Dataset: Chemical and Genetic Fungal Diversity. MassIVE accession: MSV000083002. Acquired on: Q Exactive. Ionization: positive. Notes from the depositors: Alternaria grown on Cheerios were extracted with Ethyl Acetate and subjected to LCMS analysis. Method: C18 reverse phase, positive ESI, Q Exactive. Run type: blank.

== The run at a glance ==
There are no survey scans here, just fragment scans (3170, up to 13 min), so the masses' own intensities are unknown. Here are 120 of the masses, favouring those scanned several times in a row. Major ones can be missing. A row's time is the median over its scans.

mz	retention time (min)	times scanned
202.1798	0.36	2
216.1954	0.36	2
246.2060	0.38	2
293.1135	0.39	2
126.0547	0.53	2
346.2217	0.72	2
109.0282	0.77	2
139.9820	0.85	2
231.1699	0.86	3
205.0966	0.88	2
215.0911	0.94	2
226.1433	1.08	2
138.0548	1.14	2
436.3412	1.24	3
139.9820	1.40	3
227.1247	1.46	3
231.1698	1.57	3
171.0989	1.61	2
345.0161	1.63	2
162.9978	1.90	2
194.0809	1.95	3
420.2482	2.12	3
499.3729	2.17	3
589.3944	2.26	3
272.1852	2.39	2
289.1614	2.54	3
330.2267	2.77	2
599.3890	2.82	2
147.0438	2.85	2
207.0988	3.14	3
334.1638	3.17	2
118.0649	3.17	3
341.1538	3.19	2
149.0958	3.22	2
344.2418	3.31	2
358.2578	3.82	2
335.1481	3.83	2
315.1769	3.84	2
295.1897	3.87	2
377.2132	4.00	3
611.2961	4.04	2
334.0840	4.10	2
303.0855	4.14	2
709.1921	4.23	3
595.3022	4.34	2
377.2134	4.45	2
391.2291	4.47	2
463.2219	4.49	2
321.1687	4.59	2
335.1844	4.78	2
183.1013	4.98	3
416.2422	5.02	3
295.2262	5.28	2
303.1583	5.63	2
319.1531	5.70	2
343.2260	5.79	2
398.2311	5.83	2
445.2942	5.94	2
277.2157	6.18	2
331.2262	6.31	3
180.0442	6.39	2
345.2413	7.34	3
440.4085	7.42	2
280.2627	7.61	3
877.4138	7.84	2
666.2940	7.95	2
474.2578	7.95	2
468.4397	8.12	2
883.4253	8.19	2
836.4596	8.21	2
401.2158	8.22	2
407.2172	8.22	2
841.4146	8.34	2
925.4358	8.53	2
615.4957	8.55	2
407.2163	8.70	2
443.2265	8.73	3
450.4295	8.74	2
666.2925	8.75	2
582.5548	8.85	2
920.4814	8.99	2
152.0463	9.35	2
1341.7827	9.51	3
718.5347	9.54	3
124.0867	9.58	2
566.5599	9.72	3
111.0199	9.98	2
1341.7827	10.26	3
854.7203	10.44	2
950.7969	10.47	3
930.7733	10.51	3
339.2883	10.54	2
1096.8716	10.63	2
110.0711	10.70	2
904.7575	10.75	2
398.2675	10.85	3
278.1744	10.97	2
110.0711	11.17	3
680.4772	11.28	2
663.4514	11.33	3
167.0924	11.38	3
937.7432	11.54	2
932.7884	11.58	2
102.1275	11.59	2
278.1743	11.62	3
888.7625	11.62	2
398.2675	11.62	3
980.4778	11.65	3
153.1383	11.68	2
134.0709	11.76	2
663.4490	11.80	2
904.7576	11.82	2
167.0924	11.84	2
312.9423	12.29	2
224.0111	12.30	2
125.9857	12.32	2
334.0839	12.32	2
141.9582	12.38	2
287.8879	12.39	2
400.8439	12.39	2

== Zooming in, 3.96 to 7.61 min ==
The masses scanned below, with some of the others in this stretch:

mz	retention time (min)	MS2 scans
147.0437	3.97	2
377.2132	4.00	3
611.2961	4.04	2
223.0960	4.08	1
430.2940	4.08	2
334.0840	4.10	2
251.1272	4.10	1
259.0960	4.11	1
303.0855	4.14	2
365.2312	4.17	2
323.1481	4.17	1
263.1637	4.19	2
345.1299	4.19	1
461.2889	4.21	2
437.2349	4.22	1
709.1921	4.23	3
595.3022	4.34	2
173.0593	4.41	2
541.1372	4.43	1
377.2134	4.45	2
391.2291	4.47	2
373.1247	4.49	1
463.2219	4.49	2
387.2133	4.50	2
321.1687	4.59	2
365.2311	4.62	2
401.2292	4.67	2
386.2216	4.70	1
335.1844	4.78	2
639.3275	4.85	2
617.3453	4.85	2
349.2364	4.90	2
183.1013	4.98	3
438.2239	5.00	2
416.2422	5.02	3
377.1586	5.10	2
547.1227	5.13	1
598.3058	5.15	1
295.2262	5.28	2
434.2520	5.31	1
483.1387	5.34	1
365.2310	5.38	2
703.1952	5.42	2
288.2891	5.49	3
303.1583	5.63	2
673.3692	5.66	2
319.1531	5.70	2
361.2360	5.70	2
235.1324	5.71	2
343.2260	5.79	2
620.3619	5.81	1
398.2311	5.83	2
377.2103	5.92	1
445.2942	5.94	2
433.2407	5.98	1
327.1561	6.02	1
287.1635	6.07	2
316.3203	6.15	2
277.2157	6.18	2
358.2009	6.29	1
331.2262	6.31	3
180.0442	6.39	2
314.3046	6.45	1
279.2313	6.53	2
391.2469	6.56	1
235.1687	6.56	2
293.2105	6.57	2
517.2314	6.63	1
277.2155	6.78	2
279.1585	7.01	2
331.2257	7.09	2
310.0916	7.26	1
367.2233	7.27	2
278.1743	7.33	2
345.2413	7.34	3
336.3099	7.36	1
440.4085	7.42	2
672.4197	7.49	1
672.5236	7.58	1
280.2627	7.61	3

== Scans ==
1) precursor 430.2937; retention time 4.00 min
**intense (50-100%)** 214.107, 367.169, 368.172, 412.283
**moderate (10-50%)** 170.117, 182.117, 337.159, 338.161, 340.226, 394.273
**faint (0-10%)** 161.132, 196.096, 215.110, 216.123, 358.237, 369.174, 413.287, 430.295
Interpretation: Tentatively CCC(C)c1c(O)c(C(=O)C2C3C(C)CC(C)CC3C=CC2C2(C)OC2C)c(O)n1C (C26H39NO4, [M+H]+). Much of the strong signal is not assigned to this ion.

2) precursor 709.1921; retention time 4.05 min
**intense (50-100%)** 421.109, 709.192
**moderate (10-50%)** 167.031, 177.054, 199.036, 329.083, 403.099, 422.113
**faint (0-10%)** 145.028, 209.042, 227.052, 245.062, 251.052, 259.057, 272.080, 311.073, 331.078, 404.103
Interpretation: Ion C30H38NaO18+, likely [M+Na]+ of C30H38O18; structure open. Class: Carboxylic acids and derivatives.
Annotated peaks: 167.031 = C6H8NaO4+ | 177.054 = C10H9O3+ | 199.036 = C10H8NaO3+ | 209.042 = C8H10NaO5+ | 227.052 = C8H12NaO6+ | 251.052 = C10H12NaO6+ | 259.057 = C12H12NaO5+ | 311.073 = C12H16NaO8+ | 329.083 = C12H18NaO9+ | 331.078 = C15H16NaO7+ | 403.099 = C18H20NaO9+ | 421.109 = C18H22NaO10+ | 709.192 = C30H38NaO18+ precursor
Chance of each structure for C30H38O18 [M+Na]+: 0.15 COc1cc(C=CC(=O)OCC2OC(COC(C)=O)(OC3OC(COC(C)=O)C(OC(C)=O)C(OC(C)=O)C3O)C(O)C2O)ccc1O (in silico) | 0.05 COc1cc(C=CC(=O)OC2C(O)C(CO)OC2(COC(C)=O)OC2OC(COC(C)=O)C(O)C(OC(C)=O)C2OC(C)=O)ccc1O | 0.05 COc1cc(C=CC(=O)OCC2OC(COC(C)=O)(OC3OC(COC(C)=O)C(OC(C)=O)C(O)C3OC(C)=O)C(O)C2O)ccc1O | 0.75 something else

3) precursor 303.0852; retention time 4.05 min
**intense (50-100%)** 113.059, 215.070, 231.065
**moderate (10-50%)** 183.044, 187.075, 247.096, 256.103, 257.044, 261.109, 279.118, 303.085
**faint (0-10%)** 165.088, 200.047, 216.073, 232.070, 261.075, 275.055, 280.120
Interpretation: Composition C16H15O6+; not identified further.
Annotated peaks: 113.059 = C6H9O2+ | 183.044 = C12H7O2+ | 187.075 = C12H11O2+ | 215.070 = C13H11O3+ loss of C3H4O3 | 231.065 = C13H11O4+ loss of C3H4O2 | 247.096 = C14H15O4+ loss of C2O2 | 257.044 = C14H9O5+ loss of C2H6O | 261.075 = C14H13O5+ loss of C2H2O | 275.055 = C14H11O6+ loss of C2H4 | 303.085 = C16H15O6+ precursor

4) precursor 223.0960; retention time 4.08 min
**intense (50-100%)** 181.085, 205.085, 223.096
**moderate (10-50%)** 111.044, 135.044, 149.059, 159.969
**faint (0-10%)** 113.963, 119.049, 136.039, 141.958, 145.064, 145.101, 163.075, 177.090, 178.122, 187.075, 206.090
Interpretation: Ion C12H15O4+, likely [M+H]+ of C12H14O4; structure open.
Annotated peaks: 111.044 = C6H7O2+ | 119.049 = C8H7O+ | 135.044 = C8H7O2+ loss of C4H8O2 | 145.064 = C10H9O+ loss of C2H6O3 | 145.101 = C11H13+ loss of CH2O4 | 149.059 = C9H9O2+ loss of C3H6O2 | 163.075 = C10H11O2+ loss of C2H4O2 | 177.090 = C11H13O2+ loss of CH2O2 | 181.085 = C10H13O3+ loss of C2H2O | 187.075 = C12H11O2+ loss of 2 H2O | 205.085 = C12H13O3+ loss of H2O | 223.096 = C12H15O4+ precursor

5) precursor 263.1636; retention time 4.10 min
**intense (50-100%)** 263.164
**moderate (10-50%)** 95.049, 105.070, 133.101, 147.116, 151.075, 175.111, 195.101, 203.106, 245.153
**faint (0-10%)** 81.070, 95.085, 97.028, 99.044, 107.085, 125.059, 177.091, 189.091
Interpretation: Composition C16H23O3+; not identified further.
Annotated peaks: 81.070 = C6H9+ | 95.049 = C6H7O+ | 95.085 = C7H11+ | 97.028 = C5H5O2+ | 99.044 = C5H7O2+ | 105.070 = C8H9+ | 107.085 = C8H11+ | 125.059 = C7H9O2+ | 133.101 = C10H13+ | 147.116 = C11H15+ | 151.075 = C9H11O2+ | 175.111 = C12H15O+ loss of C4H8O2 | 177.091 = C11H13O2+ loss of C5H10O | 189.091 = C12H13O2+ loss of C4H10O | 195.101 = C11H15O3+ loss of C5H8 | 203.106 = C13H15O2+ loss of C3H8O | 245.153 = C16H21O2+ loss of H2O | 263.164 = C16H23O3+ precursor

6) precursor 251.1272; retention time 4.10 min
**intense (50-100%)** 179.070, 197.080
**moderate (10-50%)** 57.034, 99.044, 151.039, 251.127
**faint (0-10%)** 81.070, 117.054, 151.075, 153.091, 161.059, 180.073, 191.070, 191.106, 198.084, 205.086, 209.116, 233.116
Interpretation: Ion C14H19O4+, likely [M+H]+ of C14H18O4; structure open.
Annotated peaks: 57.034 = C3H5O+ | 99.044 = C5H7O2+ | 151.039 = C8H7O3+ | 151.075 = C9H11O2+ | 153.091 = C9H13O2+ loss of C5H6O2 | 161.059 = C10H9O2+ loss of C4H10O2 | 179.070 = C10H11O3+ loss of C4H8O | 191.070 = C11H11O3+ loss of C3H8O | 191.106 = C12H15O2+ loss of C2H4O2 | 197.080 = C10H13O4+ loss of C4H6 | 205.086 = C12H13O3+ loss of C2H6O | 209.116 = C12H17O3+ loss of C2H2O | 233.116 = C14H17O3+ loss of H2O | 251.127 = C14H19O4+ precursor

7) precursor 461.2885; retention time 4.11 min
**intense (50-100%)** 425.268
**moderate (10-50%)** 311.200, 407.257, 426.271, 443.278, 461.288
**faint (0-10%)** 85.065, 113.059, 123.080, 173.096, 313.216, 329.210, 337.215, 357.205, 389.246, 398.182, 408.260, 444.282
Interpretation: Composition C27H41O6+; not identified further. Class: Steroids and steroid derivatives.
Annotated peaks: 85.065 = C5H9O+ | 113.059 = C6H9O2+ | 123.080 = C8H11O+ | 173.096 = C12H13O+ | 311.200 = C21H27O2+ | 329.210 = C21H29O3+ | 357.205 = C22H29O4+ | 389.246 = C27H33O2+ | 407.257 = C27H35O3+ loss of 3 H2O | 425.268 = C27H37O4+ loss of 2 H2O | 443.278 = C27H39O5+ loss of H2O | 461.288 = C27H41O6+ precursor

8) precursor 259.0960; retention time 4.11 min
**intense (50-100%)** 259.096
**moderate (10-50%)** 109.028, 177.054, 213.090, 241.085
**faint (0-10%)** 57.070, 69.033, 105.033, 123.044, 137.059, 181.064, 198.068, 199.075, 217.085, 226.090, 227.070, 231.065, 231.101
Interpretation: Composition C15H15O4+; not identified further.
Annotated peaks: 57.070 = C4H9+ | 69.033 = C4H5O+ | 105.033 = C7H5O+ | 109.028 = C6H5O2+ | 123.044 = C7H7O2+ | 137.059 = C8H9O2+ | 177.054 = C10H9O3+ loss of C5H6O | 181.064 = C13H9O+ loss of C2H6O3 | 198.068 = C13H10O2+• | 199.075 = C13H11O2+ loss of C2H4O2 | 213.090 = C14H13O2+ loss of CH2O2 | 217.085 = C13H13O3+ loss of C2H2O | 227.070 = C14H11O3+ loss of CH4O | 231.065 = C13H11O4+ loss of C2H4 | 231.101 = C14H15O3+ loss of CO | 241.085 = C15H13O3+ loss of H2O | 259.096 = C15H15O4+ precursor

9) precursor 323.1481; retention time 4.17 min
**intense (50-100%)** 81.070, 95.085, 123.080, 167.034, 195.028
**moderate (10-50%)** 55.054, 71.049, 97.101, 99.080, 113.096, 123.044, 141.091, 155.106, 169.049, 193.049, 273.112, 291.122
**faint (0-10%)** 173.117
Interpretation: Composition C17H23O6+; not identified further.
Annotated peaks: 55.054 = C4H7+ | 71.049 = C4H7O+ | 81.070 = C6H9+ | 95.085 = C7H11+ | 97.101 = C7H13+ | 99.080 = C6H11O+ | 113.096 = C7H13O+ | 123.044 = C7H7O2+ | 123.080 = C8H11O+ | 141.091 = C8H13O2+ | 155.106 = C9H15O2+ | 167.034 = C8H7O4+ | 169.049 = C8H9O4+ | 173.117 = C9H17O3+ | 193.049 = C10H9O4+ | 195.028 = C9H7O5+ | 273.112 = C16H17O4+ | 291.122 = C16H19O5+ loss of CH4O

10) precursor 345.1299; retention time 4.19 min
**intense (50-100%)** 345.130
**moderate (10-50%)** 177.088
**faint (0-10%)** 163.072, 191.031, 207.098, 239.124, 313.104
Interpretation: Ion C17H22NaO6+, likely [M+Na]+ of C17H22O6; structure open.
Annotated peaks: 163.072 = C8H12NaO2+ | 177.088 = C9H14NaO2+ | 191.031 = C8H8NaO4+ | 207.098 = C10H16NaO3+ | 313.104 = C16H18NaO5+ loss of CH4O | 345.130 = C17H22NaO6+ precursor

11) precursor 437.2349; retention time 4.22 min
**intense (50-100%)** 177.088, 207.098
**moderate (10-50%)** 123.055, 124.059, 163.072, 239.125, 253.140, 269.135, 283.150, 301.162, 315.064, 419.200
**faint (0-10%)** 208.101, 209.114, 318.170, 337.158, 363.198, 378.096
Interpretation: By mass alone: 123.055 C6H7N2O+.

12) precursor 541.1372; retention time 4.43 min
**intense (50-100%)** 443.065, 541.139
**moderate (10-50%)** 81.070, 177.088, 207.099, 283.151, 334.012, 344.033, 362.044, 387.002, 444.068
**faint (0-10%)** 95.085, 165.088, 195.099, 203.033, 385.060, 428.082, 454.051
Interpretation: Precursor ion composition C23H19F2N8O6+; no structure assigned.
Annotated peaks: 81.070 = C6H9+ | 95.085 = C7H11+ | 177.088 = C7H9N6+ | 541.139 = C23H19F2N8O6+ precursor

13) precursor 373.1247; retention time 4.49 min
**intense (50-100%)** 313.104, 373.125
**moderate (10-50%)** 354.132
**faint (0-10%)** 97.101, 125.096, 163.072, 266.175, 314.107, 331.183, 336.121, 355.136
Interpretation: Ion C18H22NaO7+, likely [M+Na]+ of C18H22O7; structure open.
Annotated peaks: 313.104 = C16H18NaO5+ loss of C2H4O2 | 373.125 = C18H22NaO7+ precursor
Chance of each structure for C18H22O7 [M+Na]+: 0.09 Alterchromanone A, CC(=O)OC(C)CCCC1CC(=O)c2c(CC(=O)O)cc(O)cc2O1 | 0.04 CC(=O)OC1CCCC(C)OC(=O)Cc2cc(O)cc(O)c2C(=O)C1 (in silico) | 0.87 something else

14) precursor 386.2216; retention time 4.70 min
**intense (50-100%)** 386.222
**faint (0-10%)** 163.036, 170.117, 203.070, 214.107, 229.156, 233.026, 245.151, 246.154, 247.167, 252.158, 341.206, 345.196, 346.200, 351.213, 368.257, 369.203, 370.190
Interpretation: By mass alone: 170.117 C9H16NO2+.

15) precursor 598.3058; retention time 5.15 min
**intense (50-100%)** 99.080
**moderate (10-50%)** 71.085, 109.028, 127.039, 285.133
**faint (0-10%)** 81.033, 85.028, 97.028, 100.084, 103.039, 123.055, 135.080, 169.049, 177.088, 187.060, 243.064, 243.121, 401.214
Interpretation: Ion C26H48NO14+, likely [M+NH4]+ of C26H44O14; structure open. Class: Saccharolipids.
Annotated peaks: 71.085 = C5H11+ | 81.033 = C5H5O+ | 99.080 = C6H11O+ | 109.028 = C6H5O2+ | 127.039 = C6H7O3+ | 285.133 = C14H21O6+

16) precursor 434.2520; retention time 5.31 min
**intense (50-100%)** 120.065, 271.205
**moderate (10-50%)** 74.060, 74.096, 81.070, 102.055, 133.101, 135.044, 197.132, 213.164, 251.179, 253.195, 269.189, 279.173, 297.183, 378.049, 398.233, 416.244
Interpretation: Ion C24H36NO6+, likely [M+H]+ of C24H35NO6; structure open.
Annotated peaks: 74.060 = C3H8NO+ | 74.096 = C4H12N+ | 81.070 = C6H9+ | 102.055 = C4H8NO2+ | 120.065 = C4H10NO3+ | 133.101 = C10H13+ | 135.044 = C8H7O2+ | 197.132 = C15H17+ | 213.164 = C16H21+ | 251.179 = C19H23+ | 253.195 = C19H25+ | 269.189 = C19H25O+ | 271.205 = C19H27O+ | 398.233 = C24H32NO4+ loss of 2 H2O | 416.244 = C24H34NO5+ loss of H2O

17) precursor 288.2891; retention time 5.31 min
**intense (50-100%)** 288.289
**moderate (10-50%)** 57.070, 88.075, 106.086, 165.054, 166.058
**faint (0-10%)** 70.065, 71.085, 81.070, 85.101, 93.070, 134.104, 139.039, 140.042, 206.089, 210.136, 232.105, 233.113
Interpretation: Composition C17H38NO2+; not identified further.
Annotated peaks: 57.070 = C4H9+ | 70.065 = C4H8N+ | 71.085 = C5H11+ | 85.101 = C6H13+ | 88.075 = C4H10NO+ | 106.086 = C4H12NO2+ | 288.289 = C17H38NO2+ precursor

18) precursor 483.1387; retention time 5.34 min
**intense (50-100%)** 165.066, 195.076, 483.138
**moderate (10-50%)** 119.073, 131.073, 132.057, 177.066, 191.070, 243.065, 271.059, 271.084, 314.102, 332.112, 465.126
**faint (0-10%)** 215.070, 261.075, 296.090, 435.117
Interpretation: Tentative formulas, best first: C24H23N2O9+ 0.75. Assuming C24H23N2O9+: assigned ions: 435.117 C23H19N2O7+, 332.112 C17H18NO6+, 314.102 C17H16NO5+, 296.090 C17H14NO4+, 271.059 C15H11O5+, 261.075 C14H13O5+, 243.065 C14H11O4+, 215.070 C13H11O3+, 195.076 C9H11N2O3+, 191.070 C11H11O3+, 177.066 C9H9N2O2+, 165.066 C8H9N2O2+.

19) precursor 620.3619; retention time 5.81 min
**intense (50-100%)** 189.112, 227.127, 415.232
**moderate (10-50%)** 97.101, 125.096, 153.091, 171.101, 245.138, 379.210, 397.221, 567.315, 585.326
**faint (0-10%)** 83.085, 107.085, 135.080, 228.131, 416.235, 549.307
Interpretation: Ion formula probably C30H54NO12+.
Annotated peaks: 83.085 = C6H11+ | 97.101 = C7H13+ | 107.085 = C8H11+ | 125.096 = C8H13O+ | 135.080 = C9H11O+ | 153.091 = C9H13O2+ | 171.101 = C9H15O3+ | 189.112 = C9H17O4+ | 227.127 = C12H19O4+ | 245.138 = C12H21O5+ | 397.221 = C21H33O7+ | 415.232 = C21H35O8+ | 567.315 = C30H47O10+ loss of 2 H2O + NH3 | 585.326 = C30H49O11+ loss of H2O + NH3

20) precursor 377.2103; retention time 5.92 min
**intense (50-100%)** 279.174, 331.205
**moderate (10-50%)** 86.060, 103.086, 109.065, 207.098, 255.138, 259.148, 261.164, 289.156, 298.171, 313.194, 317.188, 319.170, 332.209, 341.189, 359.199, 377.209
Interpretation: Composition C25H29O3+; not identified further.
Annotated peaks: 109.065 = C7H9O+ | 255.138 = C17H19O2+ | 259.148 = C20H19+ | 261.164 = C20H21+ | 279.174 = C20H23O+ loss of C5H6O2 | 298.171 = C23H22+• | 313.194 = C24H25+ loss of CH2O2 + H2O | 317.188 = C23H25O+ loss of C2H4O2 | 319.170 = C22H23O2+ loss of C3H6O | 331.205 = C24H27O+ loss of CH2O2 | 341.189 = C25H25O+ loss of 2 H2O | 359.199 = C25H27O2+ loss of H2O | 377.209 = C25H29O3+ precursor

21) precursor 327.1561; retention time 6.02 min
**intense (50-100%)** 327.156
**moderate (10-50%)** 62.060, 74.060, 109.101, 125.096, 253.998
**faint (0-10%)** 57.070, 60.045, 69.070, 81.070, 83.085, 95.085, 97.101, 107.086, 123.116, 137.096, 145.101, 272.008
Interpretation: Ion formula probably C18H24NaO4+. This scan alone may not settle the call.

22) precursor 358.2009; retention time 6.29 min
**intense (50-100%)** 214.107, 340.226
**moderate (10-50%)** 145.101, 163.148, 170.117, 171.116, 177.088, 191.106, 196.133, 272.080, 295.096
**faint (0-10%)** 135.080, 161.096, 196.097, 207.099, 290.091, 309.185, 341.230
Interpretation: Composition C21H28NO4+; not identified further.
Annotated peaks: 135.080 = C9H11O+ | 145.101 = C11H13+ | 161.096 = C11H13O+ | 163.148 = C12H19+ | 170.117 = C9H16NO2+ | 171.116 = C13H15+ | 191.106 = C12H15O2+ | 196.097 = C10H14NO3+ | 196.133 = C11H18NO2+ | 214.107 = C10H16NO4+

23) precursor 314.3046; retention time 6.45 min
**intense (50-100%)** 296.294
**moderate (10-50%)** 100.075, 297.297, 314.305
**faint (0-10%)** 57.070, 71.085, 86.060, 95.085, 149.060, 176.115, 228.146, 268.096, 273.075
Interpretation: Ion C19H40NO2+, likely [M+H]+ of C19H39NO2; structure open.
Annotated peaks: 57.070 = C4H9+ | 86.060 = C4H8NO+ | 100.075 = C5H10NO+ | 296.294 = C19H38NO+ loss of H2O | 314.305 = C19H40NO2+ precursor

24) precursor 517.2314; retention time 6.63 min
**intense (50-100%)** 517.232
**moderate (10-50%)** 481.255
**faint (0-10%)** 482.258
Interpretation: Ion C27H39ClNaO6+, likely [M+Na]+ of C27H39ClO6; structure open.
Annotated peaks: 481.255 = C27H38NaO6+ loss of HCl | 517.232 = C27H39ClNaO6+ precursor

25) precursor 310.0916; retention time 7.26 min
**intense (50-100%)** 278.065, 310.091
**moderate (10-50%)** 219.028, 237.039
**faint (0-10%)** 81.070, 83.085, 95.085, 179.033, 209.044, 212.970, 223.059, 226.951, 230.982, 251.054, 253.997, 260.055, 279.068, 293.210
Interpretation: Losses from the precursor: CH4O to 278.065, C3H9NO2 to 219.028. Tentative formulas, best first: C14H16NO7+ 0.55. Assuming C14H16NO7+: assigned ions: 278.065 C13H12NO6+, 260.055 C13H10NO5+, 251.054 C12H11O6+, 237.039 C11H9O6+, 223.059 C11H11O5+, 219.028 C11H7O5+, 209.044 C10H9O5+, 179.033 C9H7O4+, 95.085 C7H11+, 83.085 C6H11+, 81.070 C6H9+.

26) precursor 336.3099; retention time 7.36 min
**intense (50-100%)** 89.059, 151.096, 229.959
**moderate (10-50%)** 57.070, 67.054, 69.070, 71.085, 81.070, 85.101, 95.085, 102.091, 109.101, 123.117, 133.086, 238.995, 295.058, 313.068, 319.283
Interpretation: Composition C18H42NO4+; not identified further.
Annotated peaks: 57.070 = C4H9+ | 67.054 = C5H7+ | 69.070 = C5H9+ | 71.085 = C5H11+ | 81.070 = C6H9+ | 85.101 = C6H13+ | 95.085 = C7H11+ | 109.101 = C8H13+ | 123.117 = C9H15+ | 151.096 = C6H15O4+ | 319.283 = C18H39O4+ loss of NH3

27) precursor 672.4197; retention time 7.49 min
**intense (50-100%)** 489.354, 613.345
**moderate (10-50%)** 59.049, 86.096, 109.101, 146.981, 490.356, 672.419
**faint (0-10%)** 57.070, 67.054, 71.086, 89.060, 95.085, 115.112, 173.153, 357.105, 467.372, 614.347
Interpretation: Lipid PC 25:1;O (C33H64NO9P, [M+Na]+); chains and positions are not fixed.
Annotated peaks: 57.070 = C4H9+ | 59.049 = C3H7O+ | 67.054 = C5H7+ | 71.086 = C5H11+ | 86.096 = C5H12N+ | 95.085 = C7H11+ | 109.101 = C8H13+ | 115.112 = C7H15O+ | 146.981 = C2H5NaO4P+ | 173.153 = C10H21O2+ | 467.372 = C28H51O5+ | 489.354 = C28H50NaO5+ | 613.345 = C30H55NaO9P+ loss of C3H9N | 672.419 = C33H64NNaO9P+ precursor

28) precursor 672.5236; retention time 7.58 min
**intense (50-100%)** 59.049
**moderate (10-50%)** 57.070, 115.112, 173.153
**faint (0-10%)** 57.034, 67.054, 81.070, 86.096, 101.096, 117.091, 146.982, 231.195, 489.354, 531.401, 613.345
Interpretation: Ion C34H74NO11+, likely [M+NH4]+ of C34H70O11; structure open. Class: Organooxygen compounds.
Annotated peaks: 57.070 = C4H9+ | 59.049 = C3H7O+ | 115.112 = C7H15O+ | 117.091 = C6H13O2+ | 173.153 = C10H21O2+
Chance of each structure for C34H70O11 [M+NH4]+: 0.20 CCCCOC(C)COC(C)COC(C)COC(C)COC(C)COC(C)COC(C)COC(C)COC(C)COC(C)CO | 0.18 CCCCOCC(C)OCC(C)OCC(C)OCC(C)OCC(C)OCC(C)OCC(C)OCC(C)OCC(C)OCC(C)O (in silico) | 0.62 something else

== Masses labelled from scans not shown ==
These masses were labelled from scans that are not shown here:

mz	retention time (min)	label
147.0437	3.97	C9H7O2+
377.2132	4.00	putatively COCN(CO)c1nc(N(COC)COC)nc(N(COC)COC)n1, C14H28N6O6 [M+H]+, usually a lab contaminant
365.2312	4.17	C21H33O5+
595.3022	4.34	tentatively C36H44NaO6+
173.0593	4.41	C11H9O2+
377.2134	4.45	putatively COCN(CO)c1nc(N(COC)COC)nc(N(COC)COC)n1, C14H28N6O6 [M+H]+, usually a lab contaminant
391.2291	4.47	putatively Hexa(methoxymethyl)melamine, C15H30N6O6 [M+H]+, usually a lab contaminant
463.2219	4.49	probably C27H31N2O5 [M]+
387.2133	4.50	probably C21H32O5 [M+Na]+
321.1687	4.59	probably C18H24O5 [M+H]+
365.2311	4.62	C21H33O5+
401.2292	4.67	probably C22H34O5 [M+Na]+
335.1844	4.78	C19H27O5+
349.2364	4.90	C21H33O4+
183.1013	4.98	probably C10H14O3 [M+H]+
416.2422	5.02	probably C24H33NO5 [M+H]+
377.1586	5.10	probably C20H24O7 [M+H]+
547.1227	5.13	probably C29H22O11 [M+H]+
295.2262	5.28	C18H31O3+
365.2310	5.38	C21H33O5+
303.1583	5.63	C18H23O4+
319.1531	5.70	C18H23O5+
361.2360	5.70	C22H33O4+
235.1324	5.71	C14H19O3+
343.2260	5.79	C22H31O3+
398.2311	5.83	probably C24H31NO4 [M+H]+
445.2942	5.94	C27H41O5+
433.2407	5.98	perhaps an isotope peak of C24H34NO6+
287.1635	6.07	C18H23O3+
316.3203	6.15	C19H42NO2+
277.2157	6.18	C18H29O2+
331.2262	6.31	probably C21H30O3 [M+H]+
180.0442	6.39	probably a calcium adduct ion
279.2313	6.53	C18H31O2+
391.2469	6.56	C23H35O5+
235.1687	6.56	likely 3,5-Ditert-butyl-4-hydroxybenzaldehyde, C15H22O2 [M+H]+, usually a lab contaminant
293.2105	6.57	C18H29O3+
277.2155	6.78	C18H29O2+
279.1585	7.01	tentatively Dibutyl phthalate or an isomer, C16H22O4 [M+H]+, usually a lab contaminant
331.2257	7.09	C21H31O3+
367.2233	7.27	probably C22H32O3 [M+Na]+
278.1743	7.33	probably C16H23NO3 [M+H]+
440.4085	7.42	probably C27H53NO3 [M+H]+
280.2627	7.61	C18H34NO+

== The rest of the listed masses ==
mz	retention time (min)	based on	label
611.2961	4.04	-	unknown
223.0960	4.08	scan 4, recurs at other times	probably C12H14O4 [M+H]+ (perhaps background, or a peak's tail)
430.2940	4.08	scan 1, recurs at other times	tentatively CCC(C)c1c(O)c(C(=O)C2C3C(C)CC(C)CC3C=CC2C2(C)OC2C)c(O)n1C, C26H39NO4 [M+H]+ (the spectrum may be mixed) (perhaps background, or a peak's tail)
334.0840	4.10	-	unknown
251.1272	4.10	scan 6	probably C14H18O4 [M+H]+
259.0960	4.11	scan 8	C15H15O4+
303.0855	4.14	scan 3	C16H15O6+
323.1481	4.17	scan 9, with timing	probably [M+H]+ of the molecule that gives 345.1299 (C17H22O6)
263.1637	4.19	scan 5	C16H23O3+
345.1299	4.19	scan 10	probably C17H22O6 [M+Na]+
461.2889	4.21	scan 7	C27H41O6+
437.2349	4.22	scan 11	unknown
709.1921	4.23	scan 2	probably C30H38O18 [M+Na]+
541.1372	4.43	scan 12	C23H19F2N8O6+
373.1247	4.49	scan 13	probably C18H22O7 [M+Na]+
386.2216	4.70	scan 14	unknown
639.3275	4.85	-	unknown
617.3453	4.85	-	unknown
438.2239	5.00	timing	probably [M+Na]+ of the molecule that gives 416.2422 (C24H33NO5)
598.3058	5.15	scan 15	probably C26H44O14 [M+NH4]+
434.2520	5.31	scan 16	probably C24H35NO6 [M+H]+
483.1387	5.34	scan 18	unknown
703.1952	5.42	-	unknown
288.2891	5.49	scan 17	C17H38NO2+
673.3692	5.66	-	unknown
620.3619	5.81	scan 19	tentatively C30H54NO12+
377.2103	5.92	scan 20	C25H29O3+
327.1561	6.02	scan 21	tentatively C18H24NaO4+
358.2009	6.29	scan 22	C21H28NO4+
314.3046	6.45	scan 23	probably C19H39NO2 [M+H]+
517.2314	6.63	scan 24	probably C27H39ClO6 [M+Na]+
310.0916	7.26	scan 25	unknown
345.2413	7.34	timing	probably [M+H]+ of the molecule that gives 367.2233 (C22H32O3)
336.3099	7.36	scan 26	C18H42NO4+
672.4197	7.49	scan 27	PC 25:1;O, C33H64NO9P [M+Na]+
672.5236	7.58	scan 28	probably C34H70O11 [M+NH4]+

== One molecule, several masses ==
- At 4.19 min, 2 masses probably come from one molecule, C17H22O6: 345.1299 [M+Na]+ and 323.1481 [M+H]+.
- At 5.02 min, 2 masses probably come from one molecule, C24H33NO5: 416.2422 [M+H]+ and 438.2239 [M+Na]+.
- At 7.27 min, 2 masses probably come from one molecule, C22H32O3: 367.2233 [M+Na]+ and 345.2413 [M+H]+.